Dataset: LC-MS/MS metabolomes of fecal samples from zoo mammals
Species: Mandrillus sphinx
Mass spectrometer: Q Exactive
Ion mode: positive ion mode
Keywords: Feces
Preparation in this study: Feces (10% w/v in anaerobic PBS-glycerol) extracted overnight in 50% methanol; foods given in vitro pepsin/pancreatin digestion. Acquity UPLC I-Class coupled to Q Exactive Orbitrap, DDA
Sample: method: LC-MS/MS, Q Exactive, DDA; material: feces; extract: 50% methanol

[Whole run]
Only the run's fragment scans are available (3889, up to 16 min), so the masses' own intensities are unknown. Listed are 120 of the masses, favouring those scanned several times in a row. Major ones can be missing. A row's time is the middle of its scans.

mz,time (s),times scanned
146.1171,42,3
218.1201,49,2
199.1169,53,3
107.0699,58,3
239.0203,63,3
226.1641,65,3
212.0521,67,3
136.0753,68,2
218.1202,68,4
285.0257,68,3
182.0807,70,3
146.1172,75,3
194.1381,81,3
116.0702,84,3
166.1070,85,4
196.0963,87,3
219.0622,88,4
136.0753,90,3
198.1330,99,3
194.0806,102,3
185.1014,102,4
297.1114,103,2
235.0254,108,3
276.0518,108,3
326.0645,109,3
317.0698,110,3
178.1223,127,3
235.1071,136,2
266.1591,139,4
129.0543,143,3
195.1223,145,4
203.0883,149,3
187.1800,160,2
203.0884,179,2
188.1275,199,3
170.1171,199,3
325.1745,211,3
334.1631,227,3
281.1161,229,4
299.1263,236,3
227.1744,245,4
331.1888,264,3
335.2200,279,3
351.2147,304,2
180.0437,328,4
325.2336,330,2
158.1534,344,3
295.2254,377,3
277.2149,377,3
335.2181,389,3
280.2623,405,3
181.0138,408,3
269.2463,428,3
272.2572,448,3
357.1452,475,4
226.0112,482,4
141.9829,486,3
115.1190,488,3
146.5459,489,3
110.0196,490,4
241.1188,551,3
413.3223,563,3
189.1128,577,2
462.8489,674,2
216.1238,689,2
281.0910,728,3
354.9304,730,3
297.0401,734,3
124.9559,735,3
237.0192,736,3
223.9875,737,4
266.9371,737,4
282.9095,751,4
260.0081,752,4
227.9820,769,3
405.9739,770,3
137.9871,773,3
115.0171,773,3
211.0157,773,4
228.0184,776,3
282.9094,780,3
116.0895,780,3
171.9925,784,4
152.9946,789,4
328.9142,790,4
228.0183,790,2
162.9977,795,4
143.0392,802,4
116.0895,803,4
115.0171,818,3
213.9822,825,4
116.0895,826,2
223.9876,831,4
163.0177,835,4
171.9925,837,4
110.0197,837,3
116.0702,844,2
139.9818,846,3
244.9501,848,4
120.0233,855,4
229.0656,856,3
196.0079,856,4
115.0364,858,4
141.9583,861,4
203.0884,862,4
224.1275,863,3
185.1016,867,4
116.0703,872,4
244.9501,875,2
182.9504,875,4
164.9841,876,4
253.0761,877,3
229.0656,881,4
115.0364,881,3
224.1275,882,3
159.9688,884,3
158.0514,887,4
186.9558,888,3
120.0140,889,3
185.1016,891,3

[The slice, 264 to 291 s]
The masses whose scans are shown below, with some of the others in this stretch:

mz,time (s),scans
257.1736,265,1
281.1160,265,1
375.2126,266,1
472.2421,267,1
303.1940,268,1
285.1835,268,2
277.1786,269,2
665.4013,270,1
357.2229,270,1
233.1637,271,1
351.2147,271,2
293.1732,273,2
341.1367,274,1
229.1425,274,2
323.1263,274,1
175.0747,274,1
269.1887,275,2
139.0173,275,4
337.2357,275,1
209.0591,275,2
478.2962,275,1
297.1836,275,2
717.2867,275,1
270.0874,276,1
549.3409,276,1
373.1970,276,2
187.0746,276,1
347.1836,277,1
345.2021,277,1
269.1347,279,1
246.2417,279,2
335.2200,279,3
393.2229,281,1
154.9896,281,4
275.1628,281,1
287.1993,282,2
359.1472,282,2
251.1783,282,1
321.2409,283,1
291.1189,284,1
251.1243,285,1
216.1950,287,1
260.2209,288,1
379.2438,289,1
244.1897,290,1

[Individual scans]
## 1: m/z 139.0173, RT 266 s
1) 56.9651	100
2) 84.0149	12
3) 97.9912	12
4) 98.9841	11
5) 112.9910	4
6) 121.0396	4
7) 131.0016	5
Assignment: Reads as calcium adduct ion (CaC4H7N2O+). Estimated probability 0.92.

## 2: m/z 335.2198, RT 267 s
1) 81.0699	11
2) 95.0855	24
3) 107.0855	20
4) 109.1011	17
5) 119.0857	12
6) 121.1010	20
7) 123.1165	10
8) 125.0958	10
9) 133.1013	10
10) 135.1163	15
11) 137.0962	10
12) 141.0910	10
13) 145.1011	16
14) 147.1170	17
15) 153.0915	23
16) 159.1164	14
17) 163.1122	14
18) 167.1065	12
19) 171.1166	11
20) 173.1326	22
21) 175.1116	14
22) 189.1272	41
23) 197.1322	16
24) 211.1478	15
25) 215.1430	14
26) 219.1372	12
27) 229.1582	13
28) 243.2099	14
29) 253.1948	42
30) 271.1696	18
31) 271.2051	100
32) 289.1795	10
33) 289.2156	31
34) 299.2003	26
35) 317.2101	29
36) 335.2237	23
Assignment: C20H31O4+; most likely C20H30O4 as [M+H]+. No structure assigned. Estimated probability 0.95. Class: Prenol lipids.
Fragment ions:
- 335.2237 C20H31O4+ (precursor)
- 317.2101 C20H29O3+
- 299.2003 C20H27O2+
- 289.2156 C19H29O2+
- 289.1795 C18H25O3+
- 271.2051 C19H27O+
- 271.1696 C18H23O2+
- 253.1948 C19H25+
- 243.2099 C18H27+
- 229.1582 C16H21O+
- 219.1372 C14H19O2+
- 215.1430 C15H19O+
- 189.1272 C13H17O+
- 175.1116 C12H15O+
- 173.1326 C13H17+
- 171.1166 C13H15+
- 167.1065 C10H15O2+
- 163.1122 C11H15O+
- 159.1164 C12H15+
- 153.0915 C9H13O2+
- 147.1170 C11H15+
- 145.1011 C11H13+
- 141.0910 C8H13O2+
- 137.0962 C9H13O+
- 135.1163 C10H15+
- 133.1013 C10H13+
- 125.0958 C8H13O+
- 123.1165 C9H15+
- 121.1010 C9H13+
- 119.0857 C9H11+
- 109.1011 C8H13+
- 107.0855 C8H11+
- 95.0855 C7H11+
- 81.0699 C6H9+
Chance of each structure for C20H30O4 [M+H]+:
- C=CC1(C)CC(O)C2(CCC3C(C)(C(=O)O)CCCC3(C)C2=O)C1 0.09
- 8alpha-8-Hydroxy-12-oxo-13-abieten-18-oic acid, CC(C)C1=CC2(O)CCC3C(C)(C(=O)O)CCCC3(C)C2CC1=O 0.07
- none of these 0.84

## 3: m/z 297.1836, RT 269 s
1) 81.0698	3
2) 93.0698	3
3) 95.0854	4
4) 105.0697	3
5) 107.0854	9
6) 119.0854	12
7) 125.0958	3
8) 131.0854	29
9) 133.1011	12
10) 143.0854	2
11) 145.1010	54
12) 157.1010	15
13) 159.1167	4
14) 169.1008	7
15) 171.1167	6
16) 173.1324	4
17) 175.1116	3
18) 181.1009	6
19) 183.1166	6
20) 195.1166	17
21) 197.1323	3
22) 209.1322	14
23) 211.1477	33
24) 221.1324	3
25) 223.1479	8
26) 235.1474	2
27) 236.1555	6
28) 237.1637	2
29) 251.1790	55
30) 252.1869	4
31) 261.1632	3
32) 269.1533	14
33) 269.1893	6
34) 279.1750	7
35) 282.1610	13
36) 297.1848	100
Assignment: The ion is C20H25O2+. Estimated probability 1.00.
Fragment ions:
- 297.1848 C20H25O2+ (precursor)
- 282.1610 C19H22O2+•
- 279.1750 C20H23O+
- 269.1893 C19H25O+
- 269.1533 C18H21O2+
- 261.1632 C20H21+
- 251.1790 C19H23+
- 237.1637 C18H21+
- 236.1555 C18H20+•
- 235.1474 C18H19+
- 223.1479 C17H19+
- 221.1324 C17H17+
- 211.1477 C16H19+
- 209.1322 C16H17+
- 197.1323 C15H17+
- 195.1166 C15H15+
- 183.1166 C14H15+
- 181.1009 C14H13+
- 175.1116 C12H15O+
- 173.1324 C13H17+
- 171.1167 C13H15+
- 169.1008 C13H13+
- 159.1167 C12H15+
- 157.1010 C12H13+
- 145.1010 C11H13+
- 143.0854 C11H11+
- 133.1011 C10H13+
- 131.0854 C10H11+
- 125.0958 C8H13O+
- 119.0854 C9H11+
- 107.0854 C8H11+
- 105.0697 C8H9+
- 95.0854 C7H11+
- 93.0698 C7H9+
- 81.0698 C6H9+

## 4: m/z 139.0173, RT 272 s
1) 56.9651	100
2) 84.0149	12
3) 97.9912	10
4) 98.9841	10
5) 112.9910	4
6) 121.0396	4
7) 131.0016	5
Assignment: Reads as calcium adduct ion (CaC4H7N2O+). Estimated probability 0.92.

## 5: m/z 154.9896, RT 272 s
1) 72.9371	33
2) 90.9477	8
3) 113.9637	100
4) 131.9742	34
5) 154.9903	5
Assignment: Reads as inorganic or metal-containing ion. Estimated probability 0.80.

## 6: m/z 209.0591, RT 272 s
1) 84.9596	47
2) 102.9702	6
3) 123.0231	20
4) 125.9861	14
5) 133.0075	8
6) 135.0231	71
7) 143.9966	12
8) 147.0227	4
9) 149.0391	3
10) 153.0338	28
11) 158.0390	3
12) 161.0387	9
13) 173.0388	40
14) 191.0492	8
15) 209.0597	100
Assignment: Reads as calcium adduct ion (CaC8H13N2O2+). This scan alone may not settle the call. Estimated probability 0.69.

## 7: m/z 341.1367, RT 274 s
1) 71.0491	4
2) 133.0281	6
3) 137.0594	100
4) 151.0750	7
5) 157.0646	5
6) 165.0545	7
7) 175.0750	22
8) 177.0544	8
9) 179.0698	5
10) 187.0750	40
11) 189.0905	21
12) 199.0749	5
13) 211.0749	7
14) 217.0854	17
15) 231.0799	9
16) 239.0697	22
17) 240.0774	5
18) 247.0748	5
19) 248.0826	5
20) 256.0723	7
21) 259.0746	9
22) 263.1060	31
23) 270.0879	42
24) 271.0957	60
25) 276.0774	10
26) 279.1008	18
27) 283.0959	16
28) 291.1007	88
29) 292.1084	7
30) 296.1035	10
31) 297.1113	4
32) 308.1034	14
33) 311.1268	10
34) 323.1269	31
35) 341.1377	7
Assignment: The ion is C20H21O5+. Estimated probability 1.00. Class: Furanoid lignans. May be an in-source fragment.
Fragment ions:
- 341.1377 C20H21O5+ (precursor)
- 323.1269 C20H19O4+
- 311.1268 C19H19O4+
- 308.1034 C19H16O4+•
- 297.1113 C18H17O4+
- 291.1007 C19H15O3+
- 283.0959 C17H15O4+
- 279.1008 C18H15O3+
- 276.0774 C18H12O3+•
- 271.0957 C16H15O4+
- 270.0879 C16H14O4+•
- 263.1060 C18H15O2+
- 259.0746 C18H11O2+
- 247.0748 C17H11O2+
- 239.0697 C15H11O3+
- 231.0799 C17H11O+
- 217.0854 C13H13O3+
- 211.0749 C14H11O2+
- 199.0749 C13H11O2+
- 189.0905 C12H13O2+
- 187.0750 C12H11O2+
- 179.0698 C10H11O3+
- 177.0544 C10H9O3+
- 175.0750 C11H11O2+
- 165.0545 C9H9O3+
- 157.0646 C11H9O+
- 151.0750 C9H11O2+
- 137.0594 C8H9O2+
- 133.0281 C8H5O2+
- 71.0491 C4H7O+

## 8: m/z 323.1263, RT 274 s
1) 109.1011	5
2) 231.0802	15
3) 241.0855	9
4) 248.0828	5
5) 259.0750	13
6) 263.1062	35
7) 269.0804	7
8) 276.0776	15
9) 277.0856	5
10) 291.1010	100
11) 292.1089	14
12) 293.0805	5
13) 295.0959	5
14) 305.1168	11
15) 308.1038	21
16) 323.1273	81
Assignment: The ion is C20H19O4+. Estimated probability 1.00.
Fragment ions:
- 323.1273 C20H19O4+ (precursor)
- 308.1038 C19H16O4+•
- 305.1168 C20H17O3+
- 295.0959 C18H15O4+
- 293.0805 C18H13O4+
- 292.1089 C19H16O3+•
- 291.1010 C19H15O3+
- 277.0856 C18H13O3+
- 276.0776 C18H12O3+•
- 269.0804 C16H13O4+
- 263.1062 C18H15O2+
- 259.0750 C18H11O2+
- 241.0855 C15H13O3+
- 231.0802 C17H11O+
- 109.1011 C8H13+

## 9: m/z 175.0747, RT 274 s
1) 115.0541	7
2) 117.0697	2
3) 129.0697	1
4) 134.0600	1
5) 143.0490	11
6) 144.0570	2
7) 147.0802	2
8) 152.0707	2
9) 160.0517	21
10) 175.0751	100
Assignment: The ion is C11H11O2+. Estimated probability 1.00.
Fragment ions:
- 175.0751 C11H11O2+ (precursor)
- 160.0517 C10H8O2+•
- 147.0802 C10H11O+
- 144.0570 C10H8O+•
- 143.0490 C10H7O+
- 129.0697 C10H9+
- 117.0697 C9H9+
- 115.0541 C9H7+

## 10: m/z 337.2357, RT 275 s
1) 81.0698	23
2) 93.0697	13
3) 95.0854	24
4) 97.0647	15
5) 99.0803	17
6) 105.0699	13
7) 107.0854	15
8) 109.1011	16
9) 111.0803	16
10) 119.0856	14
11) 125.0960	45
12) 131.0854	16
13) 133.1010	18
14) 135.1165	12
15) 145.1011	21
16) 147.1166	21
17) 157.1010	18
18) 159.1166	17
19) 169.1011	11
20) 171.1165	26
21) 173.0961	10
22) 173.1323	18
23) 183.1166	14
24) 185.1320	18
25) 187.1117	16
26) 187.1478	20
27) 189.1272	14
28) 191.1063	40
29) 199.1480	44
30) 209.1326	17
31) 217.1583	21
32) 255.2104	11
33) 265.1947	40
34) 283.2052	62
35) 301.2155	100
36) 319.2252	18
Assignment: The ion is C20H33O4+. Estimated probability 1.00.
Fragment ions:
- 301.2155 C20H29O2+
- 283.2052 C20H27O+
- 265.1947 C20H25+
- 255.2104 C19H27+
- 217.1583 C15H21O+
- 191.1063 C12H15O2+
- 189.1272 C13H17O+
- 187.1478 C14H19+
- 185.1320 C14H17+
- 183.1166 C14H15+
- 173.1323 C13H17+
- 173.0961 C12H13O+
- 171.1165 C13H15+
- 169.1011 C13H13+
- 159.1166 C12H15+
- 157.1010 C12H13+
- 147.1166 C11H15+
- 145.1011 C11H13+
- 135.1165 C10H15+
- 133.1010 C10H13+
- 131.0854 C10H11+
- 125.0960 C8H13O+
- 119.0856 C9H11+
- 111.0803 C7H11O+
- 109.1011 C8H13+
- 107.0854 C8H11+
- 105.0699 C8H9+
- 99.0803 C6H11O+
- 97.0647 C6H9O+
- 95.0854 C7H11+
- 93.0697 C7H9+
- 81.0698 C6H9+

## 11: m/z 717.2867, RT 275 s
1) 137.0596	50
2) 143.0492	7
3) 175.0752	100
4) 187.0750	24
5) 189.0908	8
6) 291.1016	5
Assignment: The ion is C40H45O12+. Estimated probability 0.99.
Fragment ions:
- 291.1016 C19H15O3+
- 189.0908 C12H13O2+
- 187.0750 C12H11O2+
- 175.0752 C11H11O2+
- 143.0492 C10H7O+
- 137.0596 C8H9O2+

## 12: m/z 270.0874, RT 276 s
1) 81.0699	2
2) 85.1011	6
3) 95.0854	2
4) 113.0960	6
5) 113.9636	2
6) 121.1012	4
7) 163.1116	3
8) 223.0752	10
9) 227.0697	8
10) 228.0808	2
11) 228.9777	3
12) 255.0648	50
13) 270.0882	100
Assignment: Formula candidates: C12H17NO4P+ 0.52. The first would be C12H16NO4P as [M+H]+. Assuming C12H17NO4P+: fragment formulas: 163.1116 C11H15O+, 121.1012 C9H13+, 113.0960 C7H13O+, 95.0854 C7H11+, 85.1011 C6H13+, 81.0699 C6H9+.

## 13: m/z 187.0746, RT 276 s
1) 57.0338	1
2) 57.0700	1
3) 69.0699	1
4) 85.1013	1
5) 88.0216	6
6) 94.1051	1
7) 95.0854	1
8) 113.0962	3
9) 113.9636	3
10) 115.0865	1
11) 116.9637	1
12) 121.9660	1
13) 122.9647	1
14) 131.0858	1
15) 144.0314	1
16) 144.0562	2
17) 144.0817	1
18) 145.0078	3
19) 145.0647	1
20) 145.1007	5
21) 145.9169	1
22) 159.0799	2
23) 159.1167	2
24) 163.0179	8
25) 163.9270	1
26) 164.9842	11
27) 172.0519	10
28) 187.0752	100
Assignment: Best ion formula, uncertain: C12H11O2+.

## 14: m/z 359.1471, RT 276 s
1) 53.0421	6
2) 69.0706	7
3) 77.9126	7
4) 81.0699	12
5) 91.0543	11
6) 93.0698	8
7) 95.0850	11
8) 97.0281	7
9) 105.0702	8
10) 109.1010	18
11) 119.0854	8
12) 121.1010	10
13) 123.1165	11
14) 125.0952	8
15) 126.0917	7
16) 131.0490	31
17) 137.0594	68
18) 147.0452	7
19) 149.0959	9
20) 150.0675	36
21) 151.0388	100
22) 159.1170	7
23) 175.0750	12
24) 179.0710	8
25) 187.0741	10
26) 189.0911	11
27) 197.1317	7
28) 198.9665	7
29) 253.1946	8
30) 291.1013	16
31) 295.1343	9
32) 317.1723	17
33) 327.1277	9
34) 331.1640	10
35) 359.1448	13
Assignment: Likely pinoresinol, COc1cc(C2OCC3C(c4ccc(O)c(OC)c4)OCC23)ccc1O or a close isomer (C20H22O6, [M+H]+). Estimated probability 0.82.
Fragment ions:
- 359.1448 C20H23O6+ (precursor)
- 291.1013 C19H15O3+
- 197.1317 C15H17+
- 189.0911 C12H13O2+
- 179.0710 C10H11O3+
- 175.0750 C11H11O2+
- 159.1170 C12H15+
- 151.0388 C8H7O3+
- 150.0675 C9H10O2+•
- 149.0959 C10H13O+
- 137.0594 C8H9O2+
- 131.0490 C9H7O+
- 125.0952 C8H13O+
- 123.1165 C9H15+
- 121.1010 C9H13+
- 119.0854 C9H11+
- 109.1010 C8H13+
- 105.0702 C8H9+
- 97.0281 C5H5O2+
- 95.0850 C7H11+
- 93.0698 C7H9+
- 91.0543 C7H7+
- 81.0699 C6H9+
- 69.0706 C5H9+
Chance of each structure for C20H22O6 [M+H]+:
- pinoresinol, COc1cc(C2OCC3C(c4ccc(O)c(OC)c4)OCC23)ccc1O 0.48
- COc1cc(O)cc(C2OCC3C(c4ccc(O)c(OC)c4)OCC23)c1 0.07
- C=CCC1(C(C)C(=O)c2ccc(O)c(OC)c2)CC(=O)C=C(OC)C1=O 0.05
- COc1cc(C2OCC3COCC32c2ccc(O)c(OC)c2)ccc1O 0.05
- none of these 0.35

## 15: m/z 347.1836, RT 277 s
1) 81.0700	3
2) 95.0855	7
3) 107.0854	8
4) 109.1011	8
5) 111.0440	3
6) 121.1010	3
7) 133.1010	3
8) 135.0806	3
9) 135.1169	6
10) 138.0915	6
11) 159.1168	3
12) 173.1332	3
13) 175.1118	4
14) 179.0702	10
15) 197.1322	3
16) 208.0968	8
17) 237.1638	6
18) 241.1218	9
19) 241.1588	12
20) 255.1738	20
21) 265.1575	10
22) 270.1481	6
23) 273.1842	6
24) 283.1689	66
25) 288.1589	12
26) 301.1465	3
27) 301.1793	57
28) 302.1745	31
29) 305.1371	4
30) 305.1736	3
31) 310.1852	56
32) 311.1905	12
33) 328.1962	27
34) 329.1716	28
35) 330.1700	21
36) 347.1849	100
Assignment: C20H27O5+; most likely C20H26O5 as [M+H]+. No structure assigned. Estimated probability 0.74.
Fragment ions:
- 347.1849 C20H27O5+ (precursor)
- 305.1736 C18H25O4+
- 305.1371 C17H21O5+
- 301.1793 C19H25O3+
- 283.1689 C19H23O2+
- 273.1842 C18H25O2+
- 265.1575 C19H21O+
- 255.1738 C18H23O+
- 241.1588 C17H21O+
- 241.1218 C16H17O2+
- 237.1638 C18H21+
- 197.1322 C15H17+
- 179.0702 C10H11O3+
- 175.1118 C12H15O+
- 173.1332 C13H17+
- 159.1168 C12H15+
- 135.1169 C10H15+
- 135.0806 C9H11O+
- 133.1010 C10H13+
- 121.1010 C9H13+
- 111.0440 C6H7O2+
- 109.1011 C8H13+
- 107.0854 C8H11+
- 95.0855 C7H11+
- 81.0700 C6H9+

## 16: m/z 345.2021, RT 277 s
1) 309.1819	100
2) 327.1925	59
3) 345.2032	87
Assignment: Best ion formula, uncertain: C19H30NaO4+. Estimated probability 0.81.
Fragment ions:
- 345.2032 C19H30NaO4+ (precursor)
- 327.1925 C19H28NaO3+

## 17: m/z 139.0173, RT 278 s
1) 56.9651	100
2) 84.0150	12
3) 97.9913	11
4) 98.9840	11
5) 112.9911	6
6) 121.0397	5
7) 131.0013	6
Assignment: Reads as calcium adduct ion (CaC4H7N2O+). Estimated probability 0.92.

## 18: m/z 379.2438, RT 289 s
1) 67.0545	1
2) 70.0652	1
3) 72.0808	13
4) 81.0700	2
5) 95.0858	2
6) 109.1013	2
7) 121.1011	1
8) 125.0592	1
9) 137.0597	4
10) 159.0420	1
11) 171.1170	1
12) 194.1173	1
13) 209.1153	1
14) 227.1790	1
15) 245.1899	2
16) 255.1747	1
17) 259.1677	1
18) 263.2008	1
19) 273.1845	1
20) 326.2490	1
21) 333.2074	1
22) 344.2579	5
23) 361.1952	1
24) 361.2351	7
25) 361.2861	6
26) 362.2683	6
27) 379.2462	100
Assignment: The ion is C20H36NaO5+. This scan alone may not settle the call.

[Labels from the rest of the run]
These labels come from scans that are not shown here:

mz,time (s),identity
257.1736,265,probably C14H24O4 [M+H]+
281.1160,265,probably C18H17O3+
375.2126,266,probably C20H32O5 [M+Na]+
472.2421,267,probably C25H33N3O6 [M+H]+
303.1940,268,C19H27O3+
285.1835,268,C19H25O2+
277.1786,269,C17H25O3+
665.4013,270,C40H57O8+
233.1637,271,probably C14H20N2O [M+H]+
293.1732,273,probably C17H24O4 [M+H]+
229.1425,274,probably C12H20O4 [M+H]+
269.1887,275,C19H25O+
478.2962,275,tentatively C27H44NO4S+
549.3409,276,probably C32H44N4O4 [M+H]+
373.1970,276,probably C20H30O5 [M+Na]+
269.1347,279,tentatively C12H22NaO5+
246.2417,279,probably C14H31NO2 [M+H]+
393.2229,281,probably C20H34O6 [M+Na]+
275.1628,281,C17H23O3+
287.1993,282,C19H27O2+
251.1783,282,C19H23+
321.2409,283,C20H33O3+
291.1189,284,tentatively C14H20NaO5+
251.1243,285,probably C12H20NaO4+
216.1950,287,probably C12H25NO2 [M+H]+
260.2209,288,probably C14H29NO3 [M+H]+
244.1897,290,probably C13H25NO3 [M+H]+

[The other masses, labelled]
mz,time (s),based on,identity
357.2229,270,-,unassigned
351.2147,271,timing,probably [M+H]+ of the molecule that gives 373.1970 (C20H30O5)
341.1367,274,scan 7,C20H21O5+
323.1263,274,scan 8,C20H19O4+
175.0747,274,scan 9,C11H11O2+
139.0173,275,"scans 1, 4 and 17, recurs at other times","probably a calcium adduct ion (perhaps background, or a peak's tail)"
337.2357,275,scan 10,C20H33O4+
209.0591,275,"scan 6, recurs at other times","probably a calcium adduct ion (perhaps background, or a peak's tail)"
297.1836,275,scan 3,C20H25O2+
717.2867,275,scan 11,C40H45O12+
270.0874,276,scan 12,unassigned
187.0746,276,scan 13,tentatively C12H11O2+
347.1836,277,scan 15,probably C20H26O5 [M+H]+
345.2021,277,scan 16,tentatively C19H30NaO4+
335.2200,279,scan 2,probably C20H30O4 [M+H]+
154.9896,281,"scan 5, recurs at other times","probably an inorganic or metal-containing ion (perhaps background, or a peak's tail)"
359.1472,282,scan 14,"likely pinoresinol or an isomer, C20H22O6 [M+H]+"
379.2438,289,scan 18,probably C20H36NaO5+

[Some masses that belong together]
- At 276 s, 2 masses probably come from one molecule, C20H30O5: 373.1970 [M+Na]+ and 351.2147 [M+H]+.